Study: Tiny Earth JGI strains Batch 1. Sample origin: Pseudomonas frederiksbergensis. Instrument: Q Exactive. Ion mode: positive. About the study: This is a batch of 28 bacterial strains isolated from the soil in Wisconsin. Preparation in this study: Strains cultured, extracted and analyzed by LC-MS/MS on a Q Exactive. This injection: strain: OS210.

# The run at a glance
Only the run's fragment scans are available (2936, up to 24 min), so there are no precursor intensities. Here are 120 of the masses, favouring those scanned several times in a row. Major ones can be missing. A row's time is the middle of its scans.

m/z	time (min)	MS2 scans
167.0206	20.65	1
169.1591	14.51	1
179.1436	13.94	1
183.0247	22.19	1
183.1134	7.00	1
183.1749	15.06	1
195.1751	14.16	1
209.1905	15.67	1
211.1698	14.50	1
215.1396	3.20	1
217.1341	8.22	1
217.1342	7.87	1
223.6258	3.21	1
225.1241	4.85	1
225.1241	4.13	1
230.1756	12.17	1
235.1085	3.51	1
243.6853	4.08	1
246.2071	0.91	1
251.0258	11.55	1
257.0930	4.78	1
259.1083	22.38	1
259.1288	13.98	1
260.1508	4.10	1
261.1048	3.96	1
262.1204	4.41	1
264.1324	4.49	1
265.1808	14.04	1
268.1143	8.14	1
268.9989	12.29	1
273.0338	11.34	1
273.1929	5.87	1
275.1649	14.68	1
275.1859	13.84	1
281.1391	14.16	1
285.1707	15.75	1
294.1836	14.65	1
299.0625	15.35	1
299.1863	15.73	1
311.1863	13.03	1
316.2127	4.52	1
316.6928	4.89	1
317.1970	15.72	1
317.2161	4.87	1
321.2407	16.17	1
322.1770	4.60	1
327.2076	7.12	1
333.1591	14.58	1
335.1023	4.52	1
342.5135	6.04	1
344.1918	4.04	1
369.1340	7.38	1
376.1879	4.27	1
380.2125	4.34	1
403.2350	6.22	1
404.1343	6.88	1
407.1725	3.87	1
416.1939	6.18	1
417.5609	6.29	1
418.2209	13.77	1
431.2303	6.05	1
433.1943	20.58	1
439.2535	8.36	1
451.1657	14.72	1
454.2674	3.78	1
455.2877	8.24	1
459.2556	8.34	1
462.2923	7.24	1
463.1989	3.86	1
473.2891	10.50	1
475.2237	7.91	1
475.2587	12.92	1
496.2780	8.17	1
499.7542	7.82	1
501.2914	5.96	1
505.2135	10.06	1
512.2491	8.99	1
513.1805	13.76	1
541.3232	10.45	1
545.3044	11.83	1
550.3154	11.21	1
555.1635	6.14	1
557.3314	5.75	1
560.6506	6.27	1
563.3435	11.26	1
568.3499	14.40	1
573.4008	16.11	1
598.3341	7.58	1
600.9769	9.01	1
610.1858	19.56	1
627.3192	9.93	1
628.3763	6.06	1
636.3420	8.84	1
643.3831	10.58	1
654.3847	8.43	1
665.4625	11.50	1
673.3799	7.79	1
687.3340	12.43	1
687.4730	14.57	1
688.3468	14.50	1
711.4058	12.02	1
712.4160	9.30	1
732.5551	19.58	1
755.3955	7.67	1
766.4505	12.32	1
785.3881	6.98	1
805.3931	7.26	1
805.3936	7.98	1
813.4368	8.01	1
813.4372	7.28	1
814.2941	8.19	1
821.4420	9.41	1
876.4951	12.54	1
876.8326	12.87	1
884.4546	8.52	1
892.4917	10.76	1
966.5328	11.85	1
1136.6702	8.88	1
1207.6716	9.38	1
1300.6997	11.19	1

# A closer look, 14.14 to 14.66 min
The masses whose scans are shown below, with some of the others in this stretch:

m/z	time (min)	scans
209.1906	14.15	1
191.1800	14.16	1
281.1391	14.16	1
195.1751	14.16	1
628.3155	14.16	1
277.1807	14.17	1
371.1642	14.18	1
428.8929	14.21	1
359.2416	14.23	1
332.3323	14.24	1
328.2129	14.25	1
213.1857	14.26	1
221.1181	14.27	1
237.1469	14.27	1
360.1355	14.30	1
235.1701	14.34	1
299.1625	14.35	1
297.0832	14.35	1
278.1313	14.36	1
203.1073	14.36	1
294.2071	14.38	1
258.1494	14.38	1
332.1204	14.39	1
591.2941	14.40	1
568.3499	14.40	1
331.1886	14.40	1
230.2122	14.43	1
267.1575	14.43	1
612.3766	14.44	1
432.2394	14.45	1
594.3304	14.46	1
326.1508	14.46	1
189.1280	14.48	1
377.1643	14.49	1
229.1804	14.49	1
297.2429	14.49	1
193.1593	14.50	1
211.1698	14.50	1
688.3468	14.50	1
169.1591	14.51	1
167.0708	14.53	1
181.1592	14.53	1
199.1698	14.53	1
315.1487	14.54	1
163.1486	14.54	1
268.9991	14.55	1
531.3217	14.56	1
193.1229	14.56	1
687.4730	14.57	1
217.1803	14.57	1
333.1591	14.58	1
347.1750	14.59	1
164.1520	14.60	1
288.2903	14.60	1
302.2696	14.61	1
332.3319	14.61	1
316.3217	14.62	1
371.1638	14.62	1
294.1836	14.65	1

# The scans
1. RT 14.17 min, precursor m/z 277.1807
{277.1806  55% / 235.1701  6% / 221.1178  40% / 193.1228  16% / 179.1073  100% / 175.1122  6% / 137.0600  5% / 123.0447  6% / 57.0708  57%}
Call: Ion formula C17H25O3+; adduct and structure open. Estimated probability 1.00.
Peak assignments: 57.0708: C4H9+; 123.0447: C7H7O2+; 137.0600: C8H9O2+; 175.1122: C12H15O+; 179.1073: C11H15O2+ (C6H10O lost); 193.1228: C12H17O2+ (C5H8O lost); 221.1178: C13H17O3+ (C4H8 lost); 235.1701: C15H23O2+ (C2H2O lost); 277.1806: precursor

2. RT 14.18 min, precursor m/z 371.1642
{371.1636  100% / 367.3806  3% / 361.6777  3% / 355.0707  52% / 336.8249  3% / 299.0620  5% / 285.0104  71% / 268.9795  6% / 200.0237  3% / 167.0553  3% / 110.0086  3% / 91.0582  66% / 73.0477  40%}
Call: Likely siloxane background ion. Estimated probability 0.95.

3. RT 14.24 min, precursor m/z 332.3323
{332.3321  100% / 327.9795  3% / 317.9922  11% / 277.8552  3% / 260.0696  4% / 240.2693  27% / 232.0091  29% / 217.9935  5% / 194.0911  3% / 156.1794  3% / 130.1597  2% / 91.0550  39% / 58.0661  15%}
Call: Ion formula C23H42N+; adduct and structure open. Estimated probability 1.00.
Peak assignments: 58.0661: C3H8N+; 91.0550: C7H7+; 130.1597: C8H20N+; 240.2693: C16H34N+ (C7H8 lost); 332.3321: precursor

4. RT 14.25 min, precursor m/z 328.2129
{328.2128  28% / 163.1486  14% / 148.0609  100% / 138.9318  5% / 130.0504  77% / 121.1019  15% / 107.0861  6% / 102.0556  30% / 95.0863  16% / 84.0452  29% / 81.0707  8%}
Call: Ion formula C17H30NO5+; adduct and structure open. Estimated probability 0.99.
Peak assignments: 81.0707: C6H9+; 84.0452: C4H6NO+; 95.0863: C7H11+; 102.0556: C4H8NO2+; 107.0861: C8H11+; 121.1019: C9H13+; 130.0504: C5H8NO3+; 148.0609: C5H10NO4+; 163.1486: C12H19+; 328.2128: precursor

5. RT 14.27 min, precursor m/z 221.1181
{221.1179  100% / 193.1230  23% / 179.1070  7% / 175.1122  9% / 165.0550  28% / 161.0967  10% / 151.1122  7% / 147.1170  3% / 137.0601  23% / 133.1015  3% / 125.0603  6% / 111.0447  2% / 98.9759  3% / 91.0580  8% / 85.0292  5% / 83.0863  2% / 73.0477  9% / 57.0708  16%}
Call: Ion formula C13H17O3+; adduct and structure open. Estimated probability 1.00.
Peak assignments: 57.0708: C4H9+; 83.0863: C6H11+; 85.0292: C4H5O2+; 111.0447: C6H7O2+; 125.0603: C7H9O2+ (C6H8O lost); 133.1015: C10H13+ (C3H4O3 lost); 137.0601: C8H9O2+ (C5H8O lost); 147.1170: C11H15+ (C2H2O3 lost); 151.1122: C10H15O+ (C3H2O2 lost); 161.0967: C11H13O+ (C2H4O2 lost); 165.0550: C9H9O3+ (C4H8 lost); 175.1122: C12H15O+ (CH2O2 lost); 179.1070: C11H15O2+ (C2H2O lost); 193.1230: C12H17O2+ (CO lost); 221.1179: precursor

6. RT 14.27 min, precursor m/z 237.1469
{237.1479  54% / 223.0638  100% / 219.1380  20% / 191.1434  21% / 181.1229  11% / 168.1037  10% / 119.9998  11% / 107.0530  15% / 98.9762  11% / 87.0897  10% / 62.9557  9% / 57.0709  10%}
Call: Likely siloxane background ion. A better scan would help confirm this. Estimated probability 0.93.

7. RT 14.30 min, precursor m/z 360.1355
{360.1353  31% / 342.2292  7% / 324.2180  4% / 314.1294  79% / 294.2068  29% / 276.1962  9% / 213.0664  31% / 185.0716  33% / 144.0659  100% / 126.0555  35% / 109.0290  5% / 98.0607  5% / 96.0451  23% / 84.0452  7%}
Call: Ion formula C21H18N3O3+; adduct and structure open. Estimated probability 0.99. Class: Carboxylic acids and derivatives.
Peak assignments: 84.0452: C4H6NO+; 96.0451: C5H6NO+; 98.0607: C5H8NO+; 109.0290: C6H5O2+; 126.0555: C6H8NO2+; 144.0659: C6H10NO3+; 185.0716: C11H9N2O+; 213.0664: C12H9N2O2+; 314.1294: C20H16N3O+ (CH2O2 lost); 360.1353: precursor

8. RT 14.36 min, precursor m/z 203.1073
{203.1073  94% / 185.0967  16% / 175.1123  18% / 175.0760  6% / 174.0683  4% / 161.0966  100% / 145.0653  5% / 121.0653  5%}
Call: Ion formula C13H15O2+; adduct and structure open. Estimated probability 1.00.
Peak assignments: 121.0653: C8H9O+ (C5H6O lost); 145.0653: C10H9O+ (C3H6O lost); 161.0966: C11H13O+ (C2H2O lost); 175.0760: C11H11O2+ (C2H4 lost); 175.1123: C12H15O+ (CO lost); 185.0967: C13H13O+ (H2O lost); 203.1073: precursor

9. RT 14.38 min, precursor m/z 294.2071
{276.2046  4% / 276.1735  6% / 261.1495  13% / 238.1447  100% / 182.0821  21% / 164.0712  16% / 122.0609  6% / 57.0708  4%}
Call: C17H28NO3+; most likely C17H27NO3 as [M+H]+. No structure assigned. Estimated probability 0.98.
Peak assignments: 57.0708: C4H9+; 122.0609: C7H8NO+; 164.0712: C9H10NO2+; 182.0821: C9H12NO3+; 238.1447: C13H20NO3+ (C4H8 lost)

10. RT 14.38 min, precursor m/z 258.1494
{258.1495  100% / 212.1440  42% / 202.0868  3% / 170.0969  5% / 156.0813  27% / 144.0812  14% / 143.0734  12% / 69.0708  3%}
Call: C16H20NO2+; most likely C16H19NO2 as [M+H]+. No structure assigned. Estimated probability 0.99.
Candidates for C16H19NO2 [M+H]+, with the chance of each: 4-methyl-2-(naphthalen-2-ylamino)pentanoic acid, CC(C)CC(Nc1ccc2ccccc2c1)C(=O)O: 0.16; not listed: 0.84
Peak assignments: 69.0708: C5H9+; 143.0734: C10H9N+•; 144.0812: C10H10N+; 156.0813: C11H10N+; 170.0969: C12H12N+ (C4H8O2 lost); 202.0868: C12H12NO2+ (C4H8 lost); 212.1440: C15H18N+ (CH2O2 lost); 258.1495: precursor

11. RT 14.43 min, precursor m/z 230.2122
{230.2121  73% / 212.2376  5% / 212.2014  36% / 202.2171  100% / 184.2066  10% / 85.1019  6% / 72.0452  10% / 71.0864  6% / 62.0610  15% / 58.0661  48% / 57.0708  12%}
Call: C13H28NO2+; most likely C13H27NO2 as [M+H]+. No structure assigned. Estimated probability 0.93.
Peak assignments: 57.0708: C4H9+; 58.0661: C3H8N+; 62.0610: C2H8NO+; 71.0864: C5H11+; 72.0452: C3H6NO+; 85.1019: C6H13+; 184.2066: C12H26N+ (CH2O2 lost); 202.2171: C12H28NO+ (CO lost); 212.2014: C13H26NO+ (H2O lost); 230.2121: precursor

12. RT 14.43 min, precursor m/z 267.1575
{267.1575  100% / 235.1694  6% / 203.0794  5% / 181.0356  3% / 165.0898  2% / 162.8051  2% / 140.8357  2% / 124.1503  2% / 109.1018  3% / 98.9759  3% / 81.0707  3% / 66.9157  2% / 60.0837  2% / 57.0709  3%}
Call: Tentative composition C13H24NaO4+. Another ion of the same compound would help confirm this.

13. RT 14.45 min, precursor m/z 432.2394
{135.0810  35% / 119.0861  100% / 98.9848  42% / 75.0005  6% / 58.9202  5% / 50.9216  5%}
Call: Tentative composition C24H34NO6+. Estimated probability 0.75.
Peak assignments: 119.0861: C9H11+; 135.0810: C9H11O+

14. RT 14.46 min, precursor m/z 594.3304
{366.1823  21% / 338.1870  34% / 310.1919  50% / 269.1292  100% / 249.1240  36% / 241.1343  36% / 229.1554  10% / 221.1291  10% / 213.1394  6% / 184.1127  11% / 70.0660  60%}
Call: C32H44N5O6+; most likely C32H43N5O6 as [M+H]+. No structure assigned. Estimated probability 0.92.
Peak assignments: 70.0660: C4H8N+; 184.1127: C13H14N+; 213.1394: C14H17N2+; 221.1291: C12H17N2O2+; 229.1554: C11H21N2O3+; 241.1343: C15H17N2O+; 249.1240: C13H17N2O3+; 269.1292: C16H17N2O2+; 310.1919: C19H24N3O+; 338.1870: C20H24N3O2+; 366.1823: C21H24N3O3+

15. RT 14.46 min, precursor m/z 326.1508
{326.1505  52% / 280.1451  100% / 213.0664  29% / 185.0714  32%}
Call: C18H20N3O3+; most likely C18H19N3O3 as [M+H]+. No structure assigned. Estimated probability 1.00.
Candidates for C18H19N3O3 [M+H]+, with the chance of each: CCC(C)C(NC(=O)c1cc2c(cn1)[nH]c1ccccc12)C(=O)O: 0.05; CC(C)CC(NC(=O)c1nccc2c1[nH]c1ccccc12)C(=O)O (in silico): 0.04; CC(C)CC(NC(=O)c1cc2c(cn1)[nH]c1ccccc12)C(=O)O: 0.03; not listed: 0.88
Peak assignments: 185.0714: C11H9N2O+; 213.0664: C12H9N2O2+; 280.1451: C17H18N3O+ (CH2O2 lost); 326.1505: precursor

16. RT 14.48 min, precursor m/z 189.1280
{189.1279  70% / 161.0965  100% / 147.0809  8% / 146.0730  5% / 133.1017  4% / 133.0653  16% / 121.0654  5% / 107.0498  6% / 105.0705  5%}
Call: Ion formula C13H17O+; adduct and structure open. Estimated probability 1.00.
Peak assignments: 105.0705: C8H9+ (C5H8O lost); 107.0498: C7H7O+ (C6H10 lost); 121.0654: C8H9O+ (C5H8 lost); 133.0653: C9H9O+ (C4H8 lost); 133.1017: C10H13+ (C3H4O lost); 147.0809: C10H11O+ (C3H6 lost); 161.0965: C11H13O+ (C2H4 lost); 189.1279: precursor

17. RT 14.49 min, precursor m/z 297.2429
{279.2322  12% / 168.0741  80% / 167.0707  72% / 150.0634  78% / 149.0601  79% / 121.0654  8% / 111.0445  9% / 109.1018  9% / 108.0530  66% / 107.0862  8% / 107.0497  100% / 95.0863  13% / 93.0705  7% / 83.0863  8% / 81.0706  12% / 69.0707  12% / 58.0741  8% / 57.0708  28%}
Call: C18H33O3+; most likely C18H32O3 as [M+H]+. No structure assigned. Much of the strong signal is not assigned to this ion.

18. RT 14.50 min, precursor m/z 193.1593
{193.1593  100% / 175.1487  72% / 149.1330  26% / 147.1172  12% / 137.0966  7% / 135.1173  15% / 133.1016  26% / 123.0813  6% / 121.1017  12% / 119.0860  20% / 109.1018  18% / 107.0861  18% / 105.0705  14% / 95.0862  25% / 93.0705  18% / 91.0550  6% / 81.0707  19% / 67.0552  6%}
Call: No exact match. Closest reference: 12-Hydroxy lauric acid, O=C(O)CCCCCCCCCCCO ([M+H-2H2O]+ 181.1587), shifted by +12.0000 (+C). That gives C13H21O+.
Peak assignments: 67.0552: C5H7+; 81.0707: C6H9+; 91.0550: C7H7+; 93.0705: C7H9+; 95.0862: C7H11+ (C6H10O lost); 105.0705: C8H9+ (C5H12O lost); 107.0861: C8H11+ (C5H10O lost); 109.1018: C8H13+ (C5H8O lost); 119.0860: C9H11+ (C4H10O lost); 121.1017: C9H13+ (C4H8O lost); 123.0813: C8H11O+ (C5H10 lost); 133.1016: C10H13+ (C3H8O lost); 135.1173: C10H15+ (C3H6O lost); 137.0966: C9H13O+ (C4H8 lost); 147.1172: C11H15+ (C2H6O lost); 149.1330: C11H17+ (C2H4O lost); 175.1487: C13H19+ (H2O lost); 193.1593: precursor

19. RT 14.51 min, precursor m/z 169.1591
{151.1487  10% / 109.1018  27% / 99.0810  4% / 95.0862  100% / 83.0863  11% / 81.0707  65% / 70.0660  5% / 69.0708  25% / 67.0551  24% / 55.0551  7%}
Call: Ion formula C11H21O+; adduct and structure open. Estimated probability 1.00.
Peak assignments: 55.0551: C4H7+; 67.0551: C5H7+; 69.0708: C5H9+; 81.0707: C6H9+ (C5H12O lost); 83.0863: C6H11+ (C5H10O lost); 95.0862: C7H11+ (C4H10O lost); 99.0810: C6H11O+ (C5H10 lost); 109.1018: C8H13+ (C3H8O lost); 151.1487: C11H19+ (H2O lost)

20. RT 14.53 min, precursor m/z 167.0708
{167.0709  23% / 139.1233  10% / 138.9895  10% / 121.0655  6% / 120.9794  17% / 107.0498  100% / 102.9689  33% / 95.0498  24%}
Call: C9H11O3+; most likely C9H10O3 as [M+H]+. No structure assigned. Estimated probability 0.98.
Candidates for C9H10O3 [M+H]+, with the chance of each: 3-(4-hydroxyphenyl)propionic acid, O=C(O)CCc1ccc(O)cc1: 0.10; methyl 4-hydroxyphenylacetate, COC(=O)Cc1ccc(O)cc1: 0.04; not listed: 0.86
Peak assignments: 95.0498: C6H7O+ (C3H4O2 lost); 107.0498: C7H7O+ (C2H4O2 lost); 121.0655: C8H9O+ (CH2O2 lost); 167.0709: precursor

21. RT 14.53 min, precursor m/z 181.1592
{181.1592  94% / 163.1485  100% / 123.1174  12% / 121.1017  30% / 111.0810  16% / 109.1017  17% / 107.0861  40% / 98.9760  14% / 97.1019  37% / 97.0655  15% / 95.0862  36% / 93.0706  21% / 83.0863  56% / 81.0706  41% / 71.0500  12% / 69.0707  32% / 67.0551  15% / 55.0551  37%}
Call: Ion formula C12H21O+; adduct and structure open. Estimated probability 1.00.
Peak assignments: 55.0551: C4H7+; 67.0551: C5H7+; 69.0707: C5H9+; 71.0500: C4H7O+; 81.0706: C6H9+; 83.0863: C6H11+ (C6H10O lost); 93.0706: C7H9+ (C5H12O lost); 95.0862: C7H11+ (C5H10O lost); 97.0655: C6H9O+ (C6H12 lost); 97.1019: C7H13+ (C5H8O lost); 107.0861: C8H11+ (C4H10O lost); 109.1017: C8H13+ (C4H8O lost); 111.0810: C7H11O+ (C5H10 lost); 121.1017: C9H13+ (C3H8O lost); 123.1174: C9H15+ (C3H6O lost); 163.1485: C12H19+ (H2O lost); 181.1592: precursor

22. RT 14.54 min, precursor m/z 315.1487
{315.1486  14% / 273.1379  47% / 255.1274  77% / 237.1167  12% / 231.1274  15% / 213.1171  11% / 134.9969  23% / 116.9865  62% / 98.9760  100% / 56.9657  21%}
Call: Probably not a sample metabolite as such: calcium adduct ion, CaC14H27O5+. Estimated probability 0.83.

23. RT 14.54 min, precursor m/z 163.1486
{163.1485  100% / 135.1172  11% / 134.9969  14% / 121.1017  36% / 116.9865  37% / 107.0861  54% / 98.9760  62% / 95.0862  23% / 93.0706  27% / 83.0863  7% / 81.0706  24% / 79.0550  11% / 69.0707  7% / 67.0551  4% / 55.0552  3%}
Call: Tentative composition C12H19+. Estimated probability 0.59.
Peak assignments: 55.0552: C4H7+; 67.0551: C5H7+ (C7H12 lost); 69.0707: C5H9+ (C7H10 lost); 79.0550: C6H7+ (C6H12 lost); 81.0706: C6H9+ (C6H10 lost); 83.0863: C6H11+ (C6H8 lost); 93.0706: C7H9+ (C5H10 lost); 95.0862: C7H11+ (C5H8 lost); 107.0861: C8H11+ (C4H8 lost); 121.1017: C9H13+ (C3H6 lost); 135.1172: C10H15+ (C2H4 lost); 163.1485: precursor

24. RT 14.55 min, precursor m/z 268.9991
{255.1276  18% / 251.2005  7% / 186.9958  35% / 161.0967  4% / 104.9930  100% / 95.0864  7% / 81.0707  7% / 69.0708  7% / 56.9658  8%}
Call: Probably not a sample metabolite as such: salt cluster ion, C6H9O6Na4+. Estimated probability 0.97.

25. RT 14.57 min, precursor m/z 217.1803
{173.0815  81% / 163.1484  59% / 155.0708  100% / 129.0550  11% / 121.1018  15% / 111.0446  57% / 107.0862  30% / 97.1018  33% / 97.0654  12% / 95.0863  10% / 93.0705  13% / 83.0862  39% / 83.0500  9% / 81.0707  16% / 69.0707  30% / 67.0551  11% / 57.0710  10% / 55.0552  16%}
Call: C12H25O3+; most likely C12H24O3 as [M+H]+. No structure assigned. Estimated probability 0.86.
Peak assignments: 55.0552: C4H7+; 57.0710: C4H9+; 67.0551: C5H7+; 69.0707: C5H9+; 81.0707: C6H9+; 83.0500: C5H7O+; 83.0862: C6H11+; 93.0705: C7H9+; 95.0863: C7H11+; 97.0654: C6H9O+; 97.1018: C7H13+; 107.0862: C8H11+; 121.1018: C9H13+; 163.1484: C12H19+ (3 H2O lost)

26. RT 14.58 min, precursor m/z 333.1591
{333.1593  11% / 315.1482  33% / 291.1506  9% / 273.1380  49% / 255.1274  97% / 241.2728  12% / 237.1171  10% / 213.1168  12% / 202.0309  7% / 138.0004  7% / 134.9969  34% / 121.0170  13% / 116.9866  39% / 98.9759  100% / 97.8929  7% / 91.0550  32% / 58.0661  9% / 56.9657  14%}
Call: Neutral losses: H2O to 315.1482, C2H4O2 to 273.1380. Small ions: 91.0550 C7H7+. Possible markers: 91.0550 (benzyl or tropylium).

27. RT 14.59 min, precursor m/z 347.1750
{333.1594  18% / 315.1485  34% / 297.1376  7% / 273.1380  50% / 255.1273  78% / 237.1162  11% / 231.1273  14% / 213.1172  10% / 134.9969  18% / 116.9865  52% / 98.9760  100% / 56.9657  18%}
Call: Probably not a sample metabolite as such: calcium adduct ion, CaC15H31O6+. Estimated probability 0.73.

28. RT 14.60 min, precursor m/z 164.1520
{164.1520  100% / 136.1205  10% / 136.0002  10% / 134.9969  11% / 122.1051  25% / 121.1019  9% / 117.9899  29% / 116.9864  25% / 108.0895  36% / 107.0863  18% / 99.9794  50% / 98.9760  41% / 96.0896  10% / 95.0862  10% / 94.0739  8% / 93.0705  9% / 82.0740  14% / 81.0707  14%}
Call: Neutral losses: C2H4 to 136.1205, C3H6 to 122.1051, C4H8 to 108.0895, C5H8 to 96.0896.

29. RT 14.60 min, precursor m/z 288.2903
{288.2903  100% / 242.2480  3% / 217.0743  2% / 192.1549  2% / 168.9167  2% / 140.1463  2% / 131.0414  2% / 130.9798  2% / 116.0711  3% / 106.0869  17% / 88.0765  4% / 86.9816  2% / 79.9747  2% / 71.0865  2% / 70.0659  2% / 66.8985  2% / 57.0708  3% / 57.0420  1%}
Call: Ion formula C17H38NO2+; adduct and structure open. Estimated probability 0.99.
Candidates for C17H34O2 [M+NH4]+, with the chance of each: Methyl hexadecanoate, CCCCCCCCCCCCCCCC(=O)OC: 0.29; FA 17:0, CCCCCCCCCCCCCCCCC(=O)O: 0.11; not listed: 0.60
Peak assignments: 57.0708: C4H9+; 70.0659: C4H8N+; 71.0865: C5H11+; 88.0765: C4H10NO+; 106.0869: C4H12NO2+; 242.2480: C15H32NO+ (C2H6O lost); 288.2903: precursor

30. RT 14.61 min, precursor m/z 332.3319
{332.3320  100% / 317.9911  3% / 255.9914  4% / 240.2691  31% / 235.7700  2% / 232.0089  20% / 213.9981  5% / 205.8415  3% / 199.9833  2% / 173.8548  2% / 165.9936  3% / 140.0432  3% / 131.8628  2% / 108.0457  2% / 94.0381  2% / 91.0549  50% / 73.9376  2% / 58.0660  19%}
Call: Tentatively Benzyl-dimethyl-tetradecylammonium, CCCCCCCCCCCCCC[N+](C)(C)Cc1ccccc1 or a related isomer (C23H42N, [M]+). Estimated probability 0.55. Class: Benzene and substituted derivatives. A better scan would help confirm this.
Peak assignments: 58.0660: C3H8N+; 91.0549: C7H7+; 240.2691: C16H34N+ (C7H8 lost); 332.3320: precursor

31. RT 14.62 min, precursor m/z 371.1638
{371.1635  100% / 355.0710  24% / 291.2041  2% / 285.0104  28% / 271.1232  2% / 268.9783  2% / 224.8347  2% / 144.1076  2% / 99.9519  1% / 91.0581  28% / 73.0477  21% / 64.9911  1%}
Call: Likely siloxane background ion. Estimated probability 0.95.

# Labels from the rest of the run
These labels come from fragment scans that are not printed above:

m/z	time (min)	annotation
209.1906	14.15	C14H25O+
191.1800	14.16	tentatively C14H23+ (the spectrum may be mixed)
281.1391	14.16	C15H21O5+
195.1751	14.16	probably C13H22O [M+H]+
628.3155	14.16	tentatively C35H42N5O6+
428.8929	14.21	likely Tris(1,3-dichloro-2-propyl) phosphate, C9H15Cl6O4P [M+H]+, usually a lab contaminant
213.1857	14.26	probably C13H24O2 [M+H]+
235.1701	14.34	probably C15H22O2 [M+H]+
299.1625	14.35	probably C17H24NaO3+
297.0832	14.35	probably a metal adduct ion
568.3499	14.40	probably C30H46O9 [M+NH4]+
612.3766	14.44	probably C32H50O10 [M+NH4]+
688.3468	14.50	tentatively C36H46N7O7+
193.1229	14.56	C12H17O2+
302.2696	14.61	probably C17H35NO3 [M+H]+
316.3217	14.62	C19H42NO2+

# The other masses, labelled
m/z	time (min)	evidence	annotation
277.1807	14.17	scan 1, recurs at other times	C17H25O3+ (perhaps background, or a peak's tail)
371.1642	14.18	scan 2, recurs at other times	probably a siloxane background ion (perhaps background, or a peak's tail)
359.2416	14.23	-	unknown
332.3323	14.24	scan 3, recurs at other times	C23H42N+ (perhaps background, or a peak's tail)
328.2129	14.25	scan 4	C17H30NO5+
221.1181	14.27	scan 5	C13H17O3+
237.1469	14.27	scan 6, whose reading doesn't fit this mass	unknown
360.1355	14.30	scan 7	C21H18N3O3+
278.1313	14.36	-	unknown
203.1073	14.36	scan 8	C13H15O2+
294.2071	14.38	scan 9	probably C17H27NO3 [M+H]+
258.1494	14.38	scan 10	probably C16H19NO2 [M+H]+
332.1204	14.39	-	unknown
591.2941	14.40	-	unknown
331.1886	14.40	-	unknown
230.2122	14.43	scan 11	probably C13H27NO2 [M+H]+
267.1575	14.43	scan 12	tentatively C13H24NaO4+
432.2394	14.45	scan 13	tentatively C24H34NO6+
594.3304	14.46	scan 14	probably C32H43N5O6 [M+H]+
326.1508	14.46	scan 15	probably C18H19N3O3 [M+H]+
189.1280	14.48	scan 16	C13H17O+
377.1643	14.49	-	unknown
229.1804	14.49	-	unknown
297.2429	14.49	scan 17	probably C18H32O3 [M+H]+ (the spectrum may be mixed)
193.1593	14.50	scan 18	C13H21O+
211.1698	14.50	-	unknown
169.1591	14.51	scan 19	C11H21O+
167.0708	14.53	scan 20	probably C9H10O3 [M+H]+
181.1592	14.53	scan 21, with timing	probably [M+H-2H2O]+ of the molecule that gives 217.1803 (C12H24O3)
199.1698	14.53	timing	probably [M+H-H2O]+ of the molecule that gives 217.1803 (C12H24O3)
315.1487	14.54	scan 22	probably a calcium adduct ion
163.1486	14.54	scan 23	tentatively C12H19+
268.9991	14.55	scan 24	probably a salt cluster ion
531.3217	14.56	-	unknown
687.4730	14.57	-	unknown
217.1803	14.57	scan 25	probably C12H24O3 [M+H]+
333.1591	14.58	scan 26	unknown
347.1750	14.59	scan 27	probably a calcium adduct ion
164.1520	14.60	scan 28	unknown
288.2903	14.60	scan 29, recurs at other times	C17H38NO2+ (perhaps background, or a peak's tail)
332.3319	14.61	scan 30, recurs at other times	tentatively Benzyl-dimethyl-tetradecylammonium or an isomer, C23H42N [M]+, usually a lab contaminant (perhaps background, or a peak's tail)
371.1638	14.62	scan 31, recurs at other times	probably a siloxane background ion (perhaps background, or a peak's tail)
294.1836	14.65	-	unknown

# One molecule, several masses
- At 14.57 min, 3 masses probably come from one molecule, C12H24O3: 217.1803 [M+H]+, 199.1698 [M+H-H2O]+ and 181.1592 [M+H-2H2O]+.